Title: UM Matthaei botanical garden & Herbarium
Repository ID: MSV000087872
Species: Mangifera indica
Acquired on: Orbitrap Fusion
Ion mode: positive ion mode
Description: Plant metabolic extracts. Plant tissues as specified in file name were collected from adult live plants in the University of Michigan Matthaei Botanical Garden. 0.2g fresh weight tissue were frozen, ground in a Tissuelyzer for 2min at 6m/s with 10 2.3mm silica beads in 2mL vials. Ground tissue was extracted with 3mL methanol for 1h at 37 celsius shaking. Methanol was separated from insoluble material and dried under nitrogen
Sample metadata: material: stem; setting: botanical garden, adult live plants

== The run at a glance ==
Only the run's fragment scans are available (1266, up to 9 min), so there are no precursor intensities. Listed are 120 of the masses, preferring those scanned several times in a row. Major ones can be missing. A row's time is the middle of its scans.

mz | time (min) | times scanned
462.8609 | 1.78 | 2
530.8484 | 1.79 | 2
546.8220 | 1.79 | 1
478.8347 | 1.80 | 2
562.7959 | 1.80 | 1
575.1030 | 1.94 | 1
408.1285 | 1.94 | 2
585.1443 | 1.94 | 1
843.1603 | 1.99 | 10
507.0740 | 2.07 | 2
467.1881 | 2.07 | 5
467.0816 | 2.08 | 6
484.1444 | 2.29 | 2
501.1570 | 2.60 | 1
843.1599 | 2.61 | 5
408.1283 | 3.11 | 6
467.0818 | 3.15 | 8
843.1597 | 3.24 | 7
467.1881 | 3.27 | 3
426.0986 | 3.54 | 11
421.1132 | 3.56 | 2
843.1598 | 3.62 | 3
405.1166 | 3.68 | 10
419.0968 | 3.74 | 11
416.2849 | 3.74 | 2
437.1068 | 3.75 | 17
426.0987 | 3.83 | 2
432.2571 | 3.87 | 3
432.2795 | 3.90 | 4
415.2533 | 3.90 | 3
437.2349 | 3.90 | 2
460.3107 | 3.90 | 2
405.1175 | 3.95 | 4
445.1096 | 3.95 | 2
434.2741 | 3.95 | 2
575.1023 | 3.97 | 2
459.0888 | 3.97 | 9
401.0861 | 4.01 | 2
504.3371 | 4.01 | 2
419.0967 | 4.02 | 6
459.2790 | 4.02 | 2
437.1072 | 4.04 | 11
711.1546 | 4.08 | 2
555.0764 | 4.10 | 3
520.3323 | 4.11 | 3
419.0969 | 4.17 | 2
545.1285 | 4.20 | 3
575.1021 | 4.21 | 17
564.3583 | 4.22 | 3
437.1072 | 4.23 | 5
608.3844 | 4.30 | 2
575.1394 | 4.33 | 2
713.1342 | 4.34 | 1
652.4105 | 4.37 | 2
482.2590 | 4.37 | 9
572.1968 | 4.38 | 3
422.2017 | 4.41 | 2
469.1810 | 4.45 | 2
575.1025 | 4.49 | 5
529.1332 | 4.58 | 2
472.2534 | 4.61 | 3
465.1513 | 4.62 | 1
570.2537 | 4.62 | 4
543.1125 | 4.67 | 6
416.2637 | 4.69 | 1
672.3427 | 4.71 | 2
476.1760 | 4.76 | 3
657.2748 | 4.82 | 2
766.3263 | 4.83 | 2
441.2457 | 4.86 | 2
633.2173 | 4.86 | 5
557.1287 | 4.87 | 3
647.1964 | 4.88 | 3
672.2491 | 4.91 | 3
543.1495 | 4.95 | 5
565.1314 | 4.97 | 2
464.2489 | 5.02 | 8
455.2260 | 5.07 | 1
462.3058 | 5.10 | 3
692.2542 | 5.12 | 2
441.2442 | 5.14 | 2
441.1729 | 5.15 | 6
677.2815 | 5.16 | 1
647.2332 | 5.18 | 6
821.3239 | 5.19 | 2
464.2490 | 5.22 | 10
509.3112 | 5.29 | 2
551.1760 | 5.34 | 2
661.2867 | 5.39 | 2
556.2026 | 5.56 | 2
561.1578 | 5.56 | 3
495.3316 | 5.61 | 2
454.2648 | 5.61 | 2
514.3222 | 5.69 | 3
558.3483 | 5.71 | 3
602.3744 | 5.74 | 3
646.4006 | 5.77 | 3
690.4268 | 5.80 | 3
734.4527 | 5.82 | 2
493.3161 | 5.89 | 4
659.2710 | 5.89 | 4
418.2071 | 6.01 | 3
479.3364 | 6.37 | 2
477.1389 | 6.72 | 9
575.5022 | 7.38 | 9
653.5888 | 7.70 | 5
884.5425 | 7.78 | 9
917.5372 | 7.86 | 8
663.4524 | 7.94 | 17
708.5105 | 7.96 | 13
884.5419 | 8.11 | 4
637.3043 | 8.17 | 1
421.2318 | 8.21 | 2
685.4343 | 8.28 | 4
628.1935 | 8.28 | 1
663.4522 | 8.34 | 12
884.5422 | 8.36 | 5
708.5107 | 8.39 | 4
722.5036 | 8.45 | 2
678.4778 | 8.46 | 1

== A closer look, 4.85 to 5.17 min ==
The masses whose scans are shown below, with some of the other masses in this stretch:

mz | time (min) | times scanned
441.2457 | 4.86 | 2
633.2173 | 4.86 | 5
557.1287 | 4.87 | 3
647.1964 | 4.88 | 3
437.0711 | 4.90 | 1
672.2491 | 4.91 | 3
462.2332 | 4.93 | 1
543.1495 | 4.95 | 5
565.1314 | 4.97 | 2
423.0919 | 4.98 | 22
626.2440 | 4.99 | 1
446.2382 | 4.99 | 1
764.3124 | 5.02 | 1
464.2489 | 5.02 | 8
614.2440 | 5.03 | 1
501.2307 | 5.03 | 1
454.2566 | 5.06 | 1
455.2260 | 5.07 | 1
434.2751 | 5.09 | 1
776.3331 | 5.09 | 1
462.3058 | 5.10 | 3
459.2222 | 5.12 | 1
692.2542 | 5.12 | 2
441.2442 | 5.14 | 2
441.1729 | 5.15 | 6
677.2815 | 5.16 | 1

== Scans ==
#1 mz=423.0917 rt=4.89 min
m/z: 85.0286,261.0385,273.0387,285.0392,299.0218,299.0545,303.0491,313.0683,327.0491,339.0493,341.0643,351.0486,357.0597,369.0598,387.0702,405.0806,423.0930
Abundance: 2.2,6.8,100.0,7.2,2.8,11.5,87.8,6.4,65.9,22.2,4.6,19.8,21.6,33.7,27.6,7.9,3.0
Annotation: [M+H]+ of Mangiferin (C19H18O11); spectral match. O=c1c2cc(O)c(O)cc2oc2cc(O)c(C3OC(CO)C(O)C(O)C3O)c(O)c12. (Benzopyrans).
Peak formulas, by exact mass:
423.0930 precursor
405.0806 C19H17O10+ (H2O lost)
387.0702 C19H15O9+ (2 H2O lost)
369.0598 C19H13O8+ (3 H2O lost)
357.0597 C18H13O8+
351.0486 C19H11O7+
339.0493 C18H11O7+
327.0491 C17H11O7+
303.0491 C15H11O7+ (C4H8O4 lost)
299.0545 C16H11O6+ (C3H8O5 lost)
285.0392 C15H9O6+ (C4H10O5 lost)
273.0387 C14H9O6+ (C5H10O5 lost)
261.0385 C13H9O6+ (C6H10O5 lost)
85.0286 C4H5O2+

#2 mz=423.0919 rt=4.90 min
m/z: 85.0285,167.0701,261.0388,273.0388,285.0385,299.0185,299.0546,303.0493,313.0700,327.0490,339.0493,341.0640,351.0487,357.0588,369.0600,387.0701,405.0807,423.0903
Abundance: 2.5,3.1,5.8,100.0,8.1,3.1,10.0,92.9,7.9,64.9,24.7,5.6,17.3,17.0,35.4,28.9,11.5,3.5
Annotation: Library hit: Mangiferin; C19H18O11; [M+H]+; O=c1c2cc(O)c(O)cc2oc2cc(O)c(C3OC(CO)C(O)C(O)C3O)c(O)c12. Belongs to Benzopyrans.
Peak formulas, by exact mass:
423.0903 precursor
405.0807 C19H17O10+ (H2O lost)
387.0701 C19H15O9+ (2 H2O lost)
369.0600 C19H13O8+ (3 H2O lost)
351.0487 C19H11O7+
339.0493 C18H11O7+
327.0490 C17H11O7+
313.0700 C17H13O6+ (C2H6O5 lost)
303.0493 C15H11O7+ (C4H8O4 lost)
299.0546 C16H11O6+ (C3H8O5 lost)
285.0385 C15H9O6+ (C4H10O5 lost)
273.0388 C14H9O6+ (C5H10O5 lost)
261.0388 C13H9O6+ (C6H10O5 lost)
85.0285 C4H5O2+

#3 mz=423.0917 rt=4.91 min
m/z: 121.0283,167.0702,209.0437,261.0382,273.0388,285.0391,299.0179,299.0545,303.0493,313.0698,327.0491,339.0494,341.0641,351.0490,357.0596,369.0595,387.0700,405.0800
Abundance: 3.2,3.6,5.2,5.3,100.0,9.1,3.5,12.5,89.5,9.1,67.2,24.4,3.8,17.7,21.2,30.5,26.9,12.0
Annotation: Level 2: Mangiferin | C19H18O11 | [M+H]+ | O=c1c2cc(O)c(O)cc2oc2cc(O)c(C3OC(CO)C(O)C(O)C3O)c(O)c12 Alternative with the same formula: 2-C-beta-Glucofuranosylmangiferin (O=c1c2cc(O)c(O)cc2oc2cc(O)c(C3OC(C(O)CO)C(O)C3O)c(O)c12). Class: Benzopyrans.
Peak formulas, by exact mass:
387.0700 C19H15O9+ (2 H2O lost)
369.0595 C19H13O8+ (3 H2O lost)
357.0596 C18H13O8+
351.0490 C19H11O7+
339.0494 C18H11O7+
327.0491 C17H11O7+
313.0698 C17H13O6+ (C2H6O5 lost)
303.0493 C15H11O7+ (C4H8O4 lost)
299.0545 C16H11O6+ (C3H8O5 lost)
285.0391 C15H9O6+ (C4H10O5 lost)
273.0388 C14H9O6+ (C5H10O5 lost)

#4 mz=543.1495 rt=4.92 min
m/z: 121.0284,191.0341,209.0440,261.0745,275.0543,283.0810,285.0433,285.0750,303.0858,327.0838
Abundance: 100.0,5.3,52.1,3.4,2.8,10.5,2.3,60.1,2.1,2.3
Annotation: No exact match. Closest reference: 3-[2-O-(4-Hydroxybenzoyl)-beta-D-glucopyranosyl]-2,4,4',6-tetrahydroxybenzophenone, O=C(OC1C(c2c(O)cc(O)c(C(=O)c3ccc(O)cc3)c2O)OC(CO)C(O)C1O)c1ccc(O)cc1 ([M+H]+ 529.1341), shifted by +14.0157 (+CH2). That gives C27H26O12 ([M+H]+). Suggests one more CH2 (methylated form or homolog). The formula is firmer than the structure.
Peak formulas, by exact mass:
303.0858 C16H15O6+
285.0750 C16H13O5+
283.0810 C13H15O7+
275.0543 C14H11O6+
209.0440 C10H9O5+
191.0341 C10H7O4+
121.0284 C7H5O2+

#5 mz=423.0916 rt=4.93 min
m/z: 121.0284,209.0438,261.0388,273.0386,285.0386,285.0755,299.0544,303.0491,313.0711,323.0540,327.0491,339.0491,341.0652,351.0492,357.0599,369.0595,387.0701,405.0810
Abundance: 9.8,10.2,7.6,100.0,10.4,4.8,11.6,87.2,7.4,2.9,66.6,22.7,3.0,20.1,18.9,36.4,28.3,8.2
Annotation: Mangiferin, C19H18O11, [M+H]+, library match (level 2). SMILES O=c1c2cc(O)c(O)cc2oc2cc(O)c(C3OC(CO)C(O)C(O)C3O)c(O)c12. Compound class: Benzopyrans.
Peak formulas, by exact mass:
405.0810 C19H17O10+ (H2O lost)
387.0701 C19H15O9+ (2 H2O lost)
369.0595 C19H13O8+ (3 H2O lost)
357.0599 C18H13O8+
351.0492 C19H11O7+
341.0652 C18H13O7+
339.0491 C18H11O7+
327.0491 C17H11O7+
323.0540 C18H11O6+
313.0711 C17H13O6+ (C2H6O5 lost)
303.0491 C15H11O7+ (C4H8O4 lost)
299.0544 C16H11O6+ (C3H8O5 lost)
285.0386 C15H9O6+ (C4H10O5 lost)
273.0386 C14H9O6+ (C5H10O5 lost)
261.0388 C13H9O6+ (C6H10O5 lost)

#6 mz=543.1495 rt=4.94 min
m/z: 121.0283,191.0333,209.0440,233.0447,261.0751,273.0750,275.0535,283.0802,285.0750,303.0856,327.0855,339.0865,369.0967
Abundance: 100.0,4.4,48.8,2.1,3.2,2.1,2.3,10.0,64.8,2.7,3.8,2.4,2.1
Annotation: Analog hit: 3-[2-O-(4-Hydroxybenzoyl)-beta-D-glucopyranosyl]-2,4,4',6-tetrahydroxybenzophenone | O=C(OC1C(c2c(O)cc(O)c(C(=O)c3ccc(O)cc3)c2O)OC(CO)C(O)C1O)c1ccc(O)cc1 | [M+H]+ | delta +14.0157 | +CH2. So [M+H]+ of C27H26O12. Suggests one more CH2 (methylated form or homolog). The link is tentative.
Peak formulas, by exact mass:
369.0967 C20H17O7+ (C7H10O5 lost)
339.0865 C19H15O6+
327.0855 C18H15O6+
303.0856 C16H15O6+
285.0750 C16H13O5+
283.0802 C13H15O7+
273.0750 C15H13O5+
261.0751 C14H13O5+
233.0447 C12H9O5+
209.0440 C10H9O5+
191.0333 C10H7O4+
121.0283 C7H5O2+

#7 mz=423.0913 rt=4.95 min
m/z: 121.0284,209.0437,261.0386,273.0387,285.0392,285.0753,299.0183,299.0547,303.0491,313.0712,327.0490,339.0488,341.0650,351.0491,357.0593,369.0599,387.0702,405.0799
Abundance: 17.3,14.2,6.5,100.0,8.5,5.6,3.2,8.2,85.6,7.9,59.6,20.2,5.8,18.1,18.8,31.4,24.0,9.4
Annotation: Neutral formula C19H18O11 ([M+H]+); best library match Mangiferin, SMILES c1(O)c(C2OC(CO)C(O)C(O)C2O)c(O)cc2oc3cc(O)c(O)cc3c(=O)c12. (Benzopyrans).
Peak formulas, by exact mass:
387.0702 C19H15O9+ (2 H2O lost)
369.0599 C19H13O8+ (3 H2O lost)
357.0593 C18H13O8+
351.0491 C19H11O7+
341.0650 C18H13O7+
339.0488 C18H11O7+
327.0490 C17H11O7+
313.0712 C17H13O6+ (C2H6O5 lost)
303.0491 C15H11O7+ (C4H8O4 lost)
299.0547 C16H11O6+ (C3H8O5 lost)
285.0392 C15H9O6+ (C4H10O5 lost)
273.0387 C14H9O6+ (C5H10O5 lost)
261.0386 C13H9O6+ (C6H10O5 lost)

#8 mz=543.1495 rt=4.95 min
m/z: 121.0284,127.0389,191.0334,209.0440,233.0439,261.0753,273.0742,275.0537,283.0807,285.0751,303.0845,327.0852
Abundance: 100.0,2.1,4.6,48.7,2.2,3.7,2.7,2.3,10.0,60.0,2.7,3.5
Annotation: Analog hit: 3-[2-O-(4-Hydroxybenzoyl)-beta-D-glucopyranosyl]-2,4,4',6-tetrahydroxybenzophenone | O=C(OC1C(c2c(O)cc(O)c(C(=O)c3ccc(O)cc3)c2O)OC(CO)C(O)C1O)c1ccc(O)cc1 | [M+H]+ | delta +14.0157 | +CH2. Ion C27H27O12+, neutral C27H26O12. Suggests one more CH2 (methylated form or homolog). The formula is firmer than the structure.
Peak formulas, by exact mass:
327.0852 C18H15O6+
285.0751 C16H13O5+
283.0807 C13H15O7+
261.0753 C14H13O5+
233.0439 C12H9O5+
209.0440 C10H9O5+
191.0334 C10H7O4+
121.0284 C7H5O2+

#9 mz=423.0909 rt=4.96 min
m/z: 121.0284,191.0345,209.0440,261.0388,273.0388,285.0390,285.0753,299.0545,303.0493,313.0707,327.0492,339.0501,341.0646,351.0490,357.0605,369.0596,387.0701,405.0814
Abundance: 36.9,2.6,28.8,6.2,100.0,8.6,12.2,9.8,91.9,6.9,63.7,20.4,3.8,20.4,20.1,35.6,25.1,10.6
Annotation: Neutral formula C19H18O11 ([M+H]+); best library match Mangiferin, SMILES O=c1c2cc(O)c(O)cc2oc2cc(O)c(C3OC(CO)C(O)C(O)C3O)c(O)c12. Belongs to Organoheterocyclic compounds > Benzopyrans.
Peak formulas, by exact mass:
405.0814 C19H17O10+ (H2O lost)
387.0701 C19H15O9+ (2 H2O lost)
369.0596 C19H13O8+ (3 H2O lost)
357.0605 C18H13O8+
351.0490 C19H11O7+
341.0646 C18H13O7+
339.0501 C18H11O7+
327.0492 C17H11O7+
313.0707 C17H13O6+ (C2H6O5 lost)
303.0493 C15H11O7+ (C4H8O4 lost)
299.0545 C16H11O6+ (C3H8O5 lost)
285.0390 C15H9O6+ (C4H10O5 lost)
273.0388 C14H9O6+ (C5H10O5 lost)
261.0388 C13H9O6+ (C6H10O5 lost)

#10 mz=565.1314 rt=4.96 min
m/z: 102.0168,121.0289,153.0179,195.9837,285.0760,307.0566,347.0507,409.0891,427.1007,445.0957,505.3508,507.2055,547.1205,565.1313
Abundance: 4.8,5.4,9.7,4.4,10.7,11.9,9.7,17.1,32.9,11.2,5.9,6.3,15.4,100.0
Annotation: Appears at about the same time as scan 4, and the two masses fit one molecule, C27H26O12, as [M+H]+ there and [M+Na]+ here. So this ion is probably C27H26NaO12+.
Peak formulas, by exact mass:
565.1313 precursor
547.1205 C27H24NaO11+ (H2O lost)
427.1007 C20H20NaO9+ (C7H6O3 lost)
409.0891 C20H18NaO8+ (C7H8O4 lost)
307.0566 C16H12NaO5+
285.0760 C16H13O5+
153.0179 C7H5O4+
121.0289 C7H5O2+

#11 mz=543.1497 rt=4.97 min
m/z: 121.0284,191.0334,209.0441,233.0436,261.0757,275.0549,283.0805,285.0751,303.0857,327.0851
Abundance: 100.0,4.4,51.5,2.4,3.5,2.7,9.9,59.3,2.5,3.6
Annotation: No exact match. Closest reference: 3-[2-O-(4-Hydroxybenzoyl)-beta-D-glucopyranosyl]-2,4,4',6-tetrahydroxybenzophenone, O=C(OC1C(c2c(O)cc(O)c(C(=O)c3ccc(O)cc3)c2O)OC(CO)C(O)C1O)c1ccc(O)cc1 ([M+H]+ 529.1341), shifted by +14.0157 (+CH2). So [M+H]+ of C27H26O12. Reads as one more CH2 (methylated form or homolog). The link is tentative.
Peak formulas, by exact mass:
303.0857 C16H15O6+
285.0751 C16H13O5+
283.0805 C13H15O7+
275.0549 C14H11O6+
261.0757 C14H13O5+
233.0436 C12H9O5+
209.0441 C10H9O5+
191.0334 C10H7O4+
121.0284 C7H5O2+

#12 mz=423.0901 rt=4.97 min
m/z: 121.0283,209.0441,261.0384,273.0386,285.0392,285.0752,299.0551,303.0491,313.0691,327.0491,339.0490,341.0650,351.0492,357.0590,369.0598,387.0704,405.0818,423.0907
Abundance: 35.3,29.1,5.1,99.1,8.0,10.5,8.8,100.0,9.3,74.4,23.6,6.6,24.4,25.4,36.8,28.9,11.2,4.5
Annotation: Mangiferin, C19H18O11, [M+H]+, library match (level 2). SMILES O=c1c2cc(O)c(O)cc2oc2cc(O)c(C3OC(CO)C(O)C(O)C3O)c(O)c12. Class: Organoheterocyclic compounds / Benzopyrans.
Peak formulas, by exact mass:
423.0907 precursor
405.0818 C19H17O10+ (H2O lost)
387.0704 C19H15O9+ (2 H2O lost)
369.0598 C19H13O8+ (3 H2O lost)
351.0492 C19H11O7+
341.0650 C18H13O7+
339.0490 C18H11O7+
327.0491 C17H11O7+
303.0491 C15H11O7+ (C4H8O4 lost)
299.0551 C16H11O6+ (C3H8O5 lost)
285.0392 C15H9O6+ (C4H10O5 lost)
273.0386 C14H9O6+ (C5H10O5 lost)
261.0384 C13H9O6+ (C6H10O5 lost)

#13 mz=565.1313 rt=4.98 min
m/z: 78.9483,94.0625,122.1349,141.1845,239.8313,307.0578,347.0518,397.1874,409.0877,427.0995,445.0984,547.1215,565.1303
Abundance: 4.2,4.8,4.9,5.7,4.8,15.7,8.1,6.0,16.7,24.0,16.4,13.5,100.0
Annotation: Elutes with scan 4, and the two masses fit one molecule, C27H26O12, as [M+H]+ there and [M+Na]+ here. That would make the ion C27H26NaO12+.

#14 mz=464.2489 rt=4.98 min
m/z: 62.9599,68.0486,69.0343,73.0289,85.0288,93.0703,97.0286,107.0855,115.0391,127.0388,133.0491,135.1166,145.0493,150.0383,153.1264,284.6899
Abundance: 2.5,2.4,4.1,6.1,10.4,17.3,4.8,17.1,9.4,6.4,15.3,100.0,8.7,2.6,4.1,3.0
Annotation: [M+NH4]+ of C21H34O10; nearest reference CC1(C)C2CC=C(COC3OC(COC4OCC(O)(CO)C4O)C(O)C(O)C3O)C1C2, or a close isomer. Could also be [(1S,5R)-6,6-Dimethylbicyclo[3.1.1]hept-2-en-2-yl]methyl 6-O-alpha-L-arabinopyranosyl-beta-D-glucopyranoside (CC1(C)C2CC=C(COC3OC(COC4OCC(O)C(O)C4O)C(O)C(O)C3O)C1C2). Class: Lipids and lipid-like molecules / Prenol lipids.
Peak formulas, by exact mass:
153.1264 C10H17O+
145.0493 C6H9O4+
135.1166 C10H15+
133.0491 C5H9O4+
127.0388 C6H7O3+
115.0391 C5H7O3+
107.0855 C8H11+
97.0286 C5H5O2+
93.0703 C7H9+
85.0288 C4H5O2+
69.0343 C4H5O+

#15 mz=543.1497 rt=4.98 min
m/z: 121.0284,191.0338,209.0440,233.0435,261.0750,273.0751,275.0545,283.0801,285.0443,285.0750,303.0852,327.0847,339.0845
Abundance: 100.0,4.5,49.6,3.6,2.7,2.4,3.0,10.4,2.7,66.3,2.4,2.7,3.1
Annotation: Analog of 3-[2-O-(4-Hydroxybenzoyl)-beta-D-glucopyranosyl]-2,4,4',6-tetrahydroxybenzophenone (O=C(OC1C(c2c(O)cc(O)c(C(=O)c3ccc(O)cc3)c2O)OC(CO)C(O)C1O)c1ccc(O)cc1); mass difference +14.0157, +CH2. Likely C27H26O12, observed as [M+H]+. Probably one more CH2 (methylated form or homolog); the site is not known. The link is tentative.
Peak formulas, by exact mass:
303.0852 C16H15O6+
285.0750 C16H13O5+
275.0545 C14H11O6+
273.0751 C15H13O5+
261.0750 C14H13O5+
233.0435 C12H9O5+
209.0440 C10H9O5+
191.0338 C10H7O4+
121.0284 C7H5O2+

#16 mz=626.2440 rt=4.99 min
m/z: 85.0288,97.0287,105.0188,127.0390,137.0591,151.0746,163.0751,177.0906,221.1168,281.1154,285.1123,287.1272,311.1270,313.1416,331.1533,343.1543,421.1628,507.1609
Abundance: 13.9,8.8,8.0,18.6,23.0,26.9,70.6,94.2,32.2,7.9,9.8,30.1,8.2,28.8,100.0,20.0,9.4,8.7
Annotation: Likely formula C29H36O14 ([M+NH4]+, ion C29H40NO14+). (p = 0.87).
Possible structures for C29H36O14 [M+NH4]+ (probability):
COc1cc(C2Oc3c(OC)cc(CCCO)cc3C2COC2OC(COC(=O)CC(=O)O)C(O)C(O)C2O)ccc1O (in silico) (19%)
something else (81%)
Peak formulas, by exact mass:
343.1543 C20H23O5+
331.1533 C19H23O5+
311.1270 C19H19O4+
287.1272 C17H19O4+
285.1123 C17H17O4+
221.1168 C13H17O3+
177.0906 C11H13O2+
163.0751 C10H11O2+
151.0746 C9H11O2+
137.0591 C8H9O2+
127.0390 C6H7O3+
105.0188 C3H5O4+
97.0287 C5H5O2+
85.0288 C4H5O2+

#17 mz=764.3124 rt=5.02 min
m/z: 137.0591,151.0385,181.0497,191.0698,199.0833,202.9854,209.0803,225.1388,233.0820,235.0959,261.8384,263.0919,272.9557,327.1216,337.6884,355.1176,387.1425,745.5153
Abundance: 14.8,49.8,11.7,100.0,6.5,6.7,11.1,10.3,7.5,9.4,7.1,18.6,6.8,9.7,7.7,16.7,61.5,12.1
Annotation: [M+NH4]+ of C37H46O16; a weak lead is COc1cc(C2OC(c3cc(OC)c(OC(CO)C(O)c4ccc(OC5OC(CO)C(O)C(O)C5O)c(OC)c4)c(OC)c3)C3COCC23)ccc1O or something close to it. (p = 0.52). Likely class: Lignan glycosides.
Peak formulas, by exact mass:
387.1425 C21H23O7+
355.1176 C20H19O6+
327.1216 C19H19O5+
263.0919 C14H15O5+
235.0959 C13H15O4+
209.0803 C11H13O4+
191.0698 C11H11O3+
181.0497 C9H9O4+
151.0385 C8H7O3+
137.0591 C8H9O2+

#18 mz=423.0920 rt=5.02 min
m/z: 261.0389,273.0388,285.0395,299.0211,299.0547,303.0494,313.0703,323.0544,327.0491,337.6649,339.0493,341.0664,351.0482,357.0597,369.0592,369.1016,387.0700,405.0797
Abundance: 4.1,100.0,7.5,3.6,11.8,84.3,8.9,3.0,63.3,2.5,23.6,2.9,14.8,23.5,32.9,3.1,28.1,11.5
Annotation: [M+H]+ of Mangiferin (C19H18O11); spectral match. O=c1c2cc(O)c(O)cc2oc2cc(O)c(C3OC(CO)C(O)C(O)C3O)c(O)c12. Compound class: Organoheterocyclic compounds > Benzopyrans.
Peak formulas, by exact mass:
387.0700 C19H15O9+ (2 H2O lost)
369.0592 C19H13O8+ (3 H2O lost)
357.0597 C18H13O8+
341.0664 C18H13O7+
339.0493 C18H11O7+
327.0491 C17H11O7+
323.0544 C18H11O6+
313.0703 C17H13O6+ (C2H6O5 lost)
303.0494 C15H11O7+ (C4H8O4 lost)
299.0547 C16H11O6+ (C3H8O5 lost)
285.0395 C15H9O6+ (C4H10O5 lost)
273.0388 C14H9O6+ (C5H10O5 lost)
261.0389 C13H9O6+ (C6H10O5 lost)

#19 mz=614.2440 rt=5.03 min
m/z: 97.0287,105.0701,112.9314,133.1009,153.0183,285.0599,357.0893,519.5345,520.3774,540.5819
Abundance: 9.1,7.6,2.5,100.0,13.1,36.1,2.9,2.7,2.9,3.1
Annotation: Best ion formula, uncertain: C28H40NO14+. (p = 0.81).
Peak formulas, by exact mass:
285.0599 C12H13O8+
153.0183 C7H5O4+
133.1009 C10H13+
105.0701 C8H9+
97.0287 C5H5O2+

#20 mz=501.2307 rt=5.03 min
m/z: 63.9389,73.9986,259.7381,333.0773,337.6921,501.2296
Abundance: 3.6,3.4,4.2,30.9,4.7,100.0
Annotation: Ion formula C22H38NaO11+; adduct and structure open. A better scan would help confirm this.

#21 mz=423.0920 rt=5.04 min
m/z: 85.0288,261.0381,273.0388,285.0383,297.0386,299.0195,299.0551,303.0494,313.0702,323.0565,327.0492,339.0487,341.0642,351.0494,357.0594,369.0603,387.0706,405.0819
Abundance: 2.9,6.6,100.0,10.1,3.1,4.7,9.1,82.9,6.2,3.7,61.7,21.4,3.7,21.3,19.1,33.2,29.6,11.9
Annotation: Putatively Mangiferin (C19H18O11, [M+H]+): Oc1cc2c(=O)c3c(O)c(C4OC(CO)C(O)C(O)C4O)c(O)cc3oc2cc1O Stereochemistry is not determined. (Organoheterocyclic compounds > Benzopyrans).
Peak formulas, by exact mass:
405.0819 C19H17O10+ (H2O lost)
387.0706 C19H15O9+ (2 H2O lost)
369.0603 C19H13O8+ (3 H2O lost)
357.0594 C18H13O8+
351.0494 C19H11O7+
339.0487 C18H11O7+
327.0492 C17H11O7+
313.0702 C17H13O6+ (C2H6O5 lost)
303.0494 C15H11O7+ (C4H8O4 lost)
299.0551 C16H11O6+ (C3H8O5 lost)
297.0386 C16H9O6+
273.0388 C14H9O6+ (C5H10O5 lost)
85.0288 C4H5O2+

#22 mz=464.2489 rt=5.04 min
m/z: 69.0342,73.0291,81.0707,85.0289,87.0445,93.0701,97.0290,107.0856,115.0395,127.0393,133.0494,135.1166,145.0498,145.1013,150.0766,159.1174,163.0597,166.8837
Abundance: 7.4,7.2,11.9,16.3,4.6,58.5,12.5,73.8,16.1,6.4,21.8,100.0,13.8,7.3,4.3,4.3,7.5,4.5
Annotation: [M+NH4]+ of C21H34O10; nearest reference CC1(C)C2CC=C(COC3OC(COC4OCC(O)(CO)C4O)C(O)C(O)C3O)C1C2, or a close isomer. The spectrum does not separate it from [(1S,5R)-6,6-Dimethylbicyclo[3.1.1]hept-2-en-2-yl]methyl 6-O-alpha-L-arabinopyranosyl-beta-D-glucopyranoside (CC1(C)C2CC=C(COC3OC(COC4OCC(O)C(O)C4O)C(O)C(O)C3O)C1C2). Class: Lipids and lipid-like molecules > Prenol lipids.
Peak formulas, by exact mass:
163.0597 C6H11O5+
150.0766 C5H12NO4+
145.0498 C6H9O4+
135.1166 C10H15+
133.0494 C5H9O4+
127.0393 C6H7O3+
115.0395 C5H7O3+
107.0856 C8H11+
97.0290 C5H5O2+
93.0701 C7H9+
87.0445 C4H7O2+
85.0289 C4H5O2+
69.0342 C4H5O+

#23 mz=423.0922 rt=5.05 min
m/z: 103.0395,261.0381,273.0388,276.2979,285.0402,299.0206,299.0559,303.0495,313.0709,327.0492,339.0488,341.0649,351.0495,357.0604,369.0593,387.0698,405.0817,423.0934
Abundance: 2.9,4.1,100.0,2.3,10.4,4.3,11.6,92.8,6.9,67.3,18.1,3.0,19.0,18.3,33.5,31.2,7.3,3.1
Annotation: Level 2: Mangiferin | C19H18O11 | [M+H]+ | O=c1c2cc(O)c(O)cc2oc2cc(O)c(C3OC(CO)C(O)C(O)C3O)c(O)c12. Compound class: Organoheterocyclic compounds > Benzopyrans.
Peak formulas, by exact mass:
423.0934 precursor
405.0817 C19H17O10+ (H2O lost)
387.0698 C19H15O9+ (2 H2O lost)
369.0593 C19H13O8+ (3 H2O lost)
357.0604 C18H13O8+
351.0495 C19H11O7+
341.0649 C18H13O7+
339.0488 C18H11O7+
327.0492 C17H11O7+
313.0709 C17H13O6+ (C2H6O5 lost)
303.0495 C15H11O7+ (C4H8O4 lost)
299.0559 C16H11O6+ (C3H8O5 lost)
285.0402 C15H9O6+ (C4H10O5 lost)
273.0388 C14H9O6+ (C5H10O5 lost)
103.0395 C4H7O3+

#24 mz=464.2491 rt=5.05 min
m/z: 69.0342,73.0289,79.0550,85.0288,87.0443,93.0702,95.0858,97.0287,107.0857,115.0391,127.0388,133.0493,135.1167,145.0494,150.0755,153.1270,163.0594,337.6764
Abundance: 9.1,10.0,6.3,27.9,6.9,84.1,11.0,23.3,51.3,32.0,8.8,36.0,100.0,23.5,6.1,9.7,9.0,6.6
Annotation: C21H34O10, [M+NH4]+: CC1(C)C2CC=C(COC3OC(COC4OCC(O)(CO)C4O)C(O)C(O)C3O)C1C2 or an isomer (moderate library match). The isomer [(1S,5R)-6,6-Dimethylbicyclo[3.1.1]hept-2-en-2-yl]methyl 6-O-alpha-L-arabinopyranosyl-beta-D-glucopyranoside (CC1(C)C2CC=C(COC3OC(COC4OCC(O)C(O)C4O)C(O)C(O)C3O)C1C2) fits about as well. Compound class: Lipids and lipid-like molecules > Prenol lipids.
Peak formulas, by exact mass:
163.0594 C6H11O5+
150.0755 C5H12NO4+
145.0494 C6H9O4+
135.1167 C10H15+
133.0493 C5H9O4+
127.0388 C6H7O3+
115.0391 C5H7O3+
107.0857 C8H11+
97.0287 C5H5O2+
95.0858 C7H11+
93.0702 C7H9+
87.0443 C4H7O2+
85.0288 C4H5O2+
79.0550 C6H7+
73.0289 C3H5O2+
69.0342 C4H5O+

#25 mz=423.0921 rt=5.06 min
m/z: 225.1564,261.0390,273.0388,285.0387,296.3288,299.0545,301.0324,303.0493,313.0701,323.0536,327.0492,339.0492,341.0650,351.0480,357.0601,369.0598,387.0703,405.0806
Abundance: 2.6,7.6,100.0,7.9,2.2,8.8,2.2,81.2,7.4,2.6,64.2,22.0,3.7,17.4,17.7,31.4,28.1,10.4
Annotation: Mangiferin, C19H18O11, [M+H]+, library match (level 2). SMILES O=c1c2cc(O)c(O)cc2oc2cc(O)c(C3OC(CO)C(O)C(O)C3O)c(O)c12 No standard was run, so an isomer is possible. Belongs to Organoheterocyclic compounds > Benzopyrans.
Peak formulas, by exact mass:
405.0806 C19H17O10+ (H2O lost)
387.0703 C19H15O9+ (2 H2O lost)
369.0598 C19H13O8+ (3 H2O lost)
357.0601 C18H13O8+
341.0650 C18H13O7+
339.0492 C18H11O7+
327.0492 C17H11O7+
313.0701 C17H13O6+ (C2H6O5 lost)
303.0493 C15H11O7+ (C4H8O4 lost)
299.0545 C16H11O6+ (C3H8O5 lost)
285.0387 C15H9O6+ (C4H10O5 lost)
273.0388 C14H9O6+ (C5H10O5 lost)
261.0390 C13H9O6+ (C6H10O5 lost)

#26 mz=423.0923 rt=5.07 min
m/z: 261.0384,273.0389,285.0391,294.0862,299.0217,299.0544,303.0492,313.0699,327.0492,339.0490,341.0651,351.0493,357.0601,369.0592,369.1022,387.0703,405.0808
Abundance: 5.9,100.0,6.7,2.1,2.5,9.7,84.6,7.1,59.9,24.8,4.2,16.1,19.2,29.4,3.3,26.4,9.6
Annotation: [M+H]+, C19H18O11, C1(O)C(c2c(O)cc3oc4cc(O)c(O)cc4c(=O)c3c2O)OC(CO)C(O)C1O, Mangiferin [level 2]. (Organoheterocyclic compounds > Benzopyrans).
Peak formulas, by exact mass:
405.0808 C19H17O10+ (H2O lost)
387.0703 C19H15O9+ (2 H2O lost)
369.0592 C19H13O8+ (3 H2O lost)
357.0601 C18H13O8+
351.0493 C19H11O7+
341.0651 C18H13O7+
339.0490 C18H11O7+
327.0492 C17H11O7+
313.0699 C17H13O6+ (C2H6O5 lost)
303.0492 C15H11O7+ (C4H8O4 lost)
299.0544 C16H11O6+ (C3H8O5 lost)
285.0391 C15H9O6+ (C4H10O5 lost)
273.0389 C14H9O6+ (C5H10O5 lost)
261.0384 C13H9O6+ (C6H10O5 lost)

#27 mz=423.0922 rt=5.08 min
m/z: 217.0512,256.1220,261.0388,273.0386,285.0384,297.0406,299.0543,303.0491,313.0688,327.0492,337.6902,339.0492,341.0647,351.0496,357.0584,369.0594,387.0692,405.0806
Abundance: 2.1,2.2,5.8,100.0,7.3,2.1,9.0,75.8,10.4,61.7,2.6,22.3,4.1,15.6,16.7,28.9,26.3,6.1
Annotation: [M+H]+, C19H18O11, O=c1c2cc(O)c(O)cc2oc2cc(O)c(C3OC(CO)C(O)C(O)C3O)c(O)c12, Mangiferin [level 2]. Compound class: Benzopyrans.
Peak formulas, by exact mass:
405.0806 C19H17O10+ (H2O lost)
369.0594 C19H13O8+ (3 H2O lost)
351.0496 C19H11O7+
341.0647 C18H13O7+
339.0492 C18H11O7+
327.0492 C17H11O7+
303.0491 C15H11O7+ (C4H8O4 lost)
299.0543 C16H11O6+ (C3H8O5 lost)
285.0384 C15H9O6+ (C4H10O5 lost)
273.0386 C14H9O6+ (C5H10O5 lost)
261.0388 C13H9O6+ (C6H10O5 lost)

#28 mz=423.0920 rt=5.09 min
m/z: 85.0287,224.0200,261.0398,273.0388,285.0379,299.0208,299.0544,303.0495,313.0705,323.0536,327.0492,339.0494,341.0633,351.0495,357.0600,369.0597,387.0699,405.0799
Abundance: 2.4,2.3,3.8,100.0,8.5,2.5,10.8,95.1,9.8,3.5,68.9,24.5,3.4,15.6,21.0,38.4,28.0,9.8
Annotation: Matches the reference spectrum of Mangiferin. Formula C19H18O11, ion [M+H]+, structure O=c1c2cc(O)c(O)cc2oc2cc(O)c(C3OC(CO)C(O)C(O)C3O)c(O)c12. Belongs to Organoheterocyclic compounds > Benzopyrans.
Peak formulas, by exact mass:
387.0699 C19H15O9+ (2 H2O lost)
369.0597 C19H13O8+ (3 H2O lost)
357.0600 C18H13O8+
351.0495 C19H11O7+
339.0494 C18H11O7+
327.0492 C17H11O7+
313.0705 C17H13O6+ (C2H6O5 lost)
303.0495 C15H11O7+ (C4H8O4 lost)
299.0544 C16H11O6+ (C3H8O5 lost)
273.0388 C14H9O6+ (C5H10O5 lost)
261.0398 C13H9O6+ (C6H10O5 lost)
85.0287 C4H5O2+

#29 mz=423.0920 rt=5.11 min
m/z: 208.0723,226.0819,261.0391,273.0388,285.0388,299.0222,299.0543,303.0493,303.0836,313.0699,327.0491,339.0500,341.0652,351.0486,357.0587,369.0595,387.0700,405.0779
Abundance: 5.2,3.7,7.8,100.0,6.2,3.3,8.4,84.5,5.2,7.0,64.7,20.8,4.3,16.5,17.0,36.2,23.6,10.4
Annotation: Neutral formula C19H18O11 ([M+H]+); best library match Mangiferin, SMILES O=c1c2cc(O)c(O)cc2oc2cc(O)c(C3OC(CO)C(O)C(O)C3O)c(O)c12. (Organoheterocyclic compounds / Benzopyrans).
Peak formulas, by exact mass:
387.0700 C19H15O9+ (2 H2O lost)
369.0595 C19H13O8+ (3 H2O lost)
351.0486 C19H11O7+
341.0652 C18H13O7+
339.0500 C18H11O7+
327.0491 C17H11O7+
313.0699 C17H13O6+ (C2H6O5 lost)
303.0493 C15H11O7+ (C4H8O4 lost)
299.0543 C16H11O6+ (C3H8O5 lost)
285.0388 C15H9O6+ (C4H10O5 lost)
273.0388 C14H9O6+ (C5H10O5 lost)
261.0391 C13H9O6+ (C6H10O5 lost)

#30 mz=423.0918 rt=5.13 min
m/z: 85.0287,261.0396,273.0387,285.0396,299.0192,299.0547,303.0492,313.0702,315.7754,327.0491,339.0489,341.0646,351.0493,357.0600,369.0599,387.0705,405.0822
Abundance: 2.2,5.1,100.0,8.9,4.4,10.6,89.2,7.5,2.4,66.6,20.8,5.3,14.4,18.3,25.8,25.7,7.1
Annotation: Level 2: Mangiferin | C19H18O11 | [M+H]+ | O=c1c2cc(O)c(O)cc2oc2cc(O)c(C3OC(CO)C(O)C(O)C3O)c(O)c12. Belongs to Organoheterocyclic compounds > Benzopyrans.
Peak formulas, by exact mass:
405.0822 C19H17O10+ (H2O lost)
387.0705 C19H15O9+ (2 H2O lost)
369.0599 C19H13O8+ (3 H2O lost)
357.0600 C18H13O8+
351.0493 C19H11O7+
341.0646 C18H13O7+
339.0489 C18H11O7+
327.0491 C17H11O7+
313.0702 C17H13O6+ (C2H6O5 lost)
303.0492 C15H11O7+ (C4H8O4 lost)
299.0547 C16H11O6+ (C3H8O5 lost)
285.0396 C15H9O6+ (C4H10O5 lost)
273.0387 C14H9O6+ (C5H10O5 lost)
261.0396 C13H9O6+ (C6H10O5 lost)
85.0287 C4H5O2+

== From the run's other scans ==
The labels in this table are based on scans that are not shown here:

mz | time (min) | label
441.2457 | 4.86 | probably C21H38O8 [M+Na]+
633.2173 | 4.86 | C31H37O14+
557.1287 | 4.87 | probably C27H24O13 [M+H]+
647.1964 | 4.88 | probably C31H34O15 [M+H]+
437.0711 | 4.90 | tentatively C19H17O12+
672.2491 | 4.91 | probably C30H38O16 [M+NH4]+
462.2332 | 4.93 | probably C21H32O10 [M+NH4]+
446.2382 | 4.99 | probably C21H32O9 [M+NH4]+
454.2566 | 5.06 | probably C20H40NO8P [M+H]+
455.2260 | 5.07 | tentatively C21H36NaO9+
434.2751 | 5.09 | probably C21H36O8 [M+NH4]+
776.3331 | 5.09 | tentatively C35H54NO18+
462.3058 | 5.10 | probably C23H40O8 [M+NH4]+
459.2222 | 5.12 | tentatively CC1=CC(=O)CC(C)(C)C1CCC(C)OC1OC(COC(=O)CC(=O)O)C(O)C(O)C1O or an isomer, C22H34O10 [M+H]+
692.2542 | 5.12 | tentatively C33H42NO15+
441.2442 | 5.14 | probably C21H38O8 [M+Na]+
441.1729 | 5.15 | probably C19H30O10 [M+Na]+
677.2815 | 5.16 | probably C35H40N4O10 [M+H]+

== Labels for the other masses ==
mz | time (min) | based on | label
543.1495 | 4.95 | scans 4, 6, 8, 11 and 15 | probably C27H26O12 [M+H]+
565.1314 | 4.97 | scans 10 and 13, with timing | probably [M+Na]+ of the molecule that gives 543.1495 (C27H26O12)
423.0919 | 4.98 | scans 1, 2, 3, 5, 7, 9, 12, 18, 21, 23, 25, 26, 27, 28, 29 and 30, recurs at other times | putatively Mangiferin, C19H18O11 [M+H]+ (perhaps background, or a peak's tail)
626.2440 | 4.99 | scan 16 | probably C29H36O14 [M+NH4]+
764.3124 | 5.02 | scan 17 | tentatively COc1cc(C2OC(c3cc(OC)c(OC(CO)C(O)c4ccc(OC5OC(CO)C(O)C(O)C5O)c(OC)c4)c(OC)c3)C3COCC23)ccc1O or an isomer, C37H46O16 [M+NH4]+
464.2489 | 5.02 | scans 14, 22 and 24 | tentatively CC1(C)C2CC=C(COC3OC(COC4OCC(O)(CO)C4O)C(O)C(O)C3O)C1C2 or an isomer, C21H34O10 [M+NH4]+
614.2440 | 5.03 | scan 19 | tentatively C28H40NO14+
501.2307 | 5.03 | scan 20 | probably C22H38NaO11+

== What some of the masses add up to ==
- At 4.95 min, 2 masses probably come from one molecule, C27H26O12: 543.1495 [M+H]+ and 565.1314 [M+Na]+.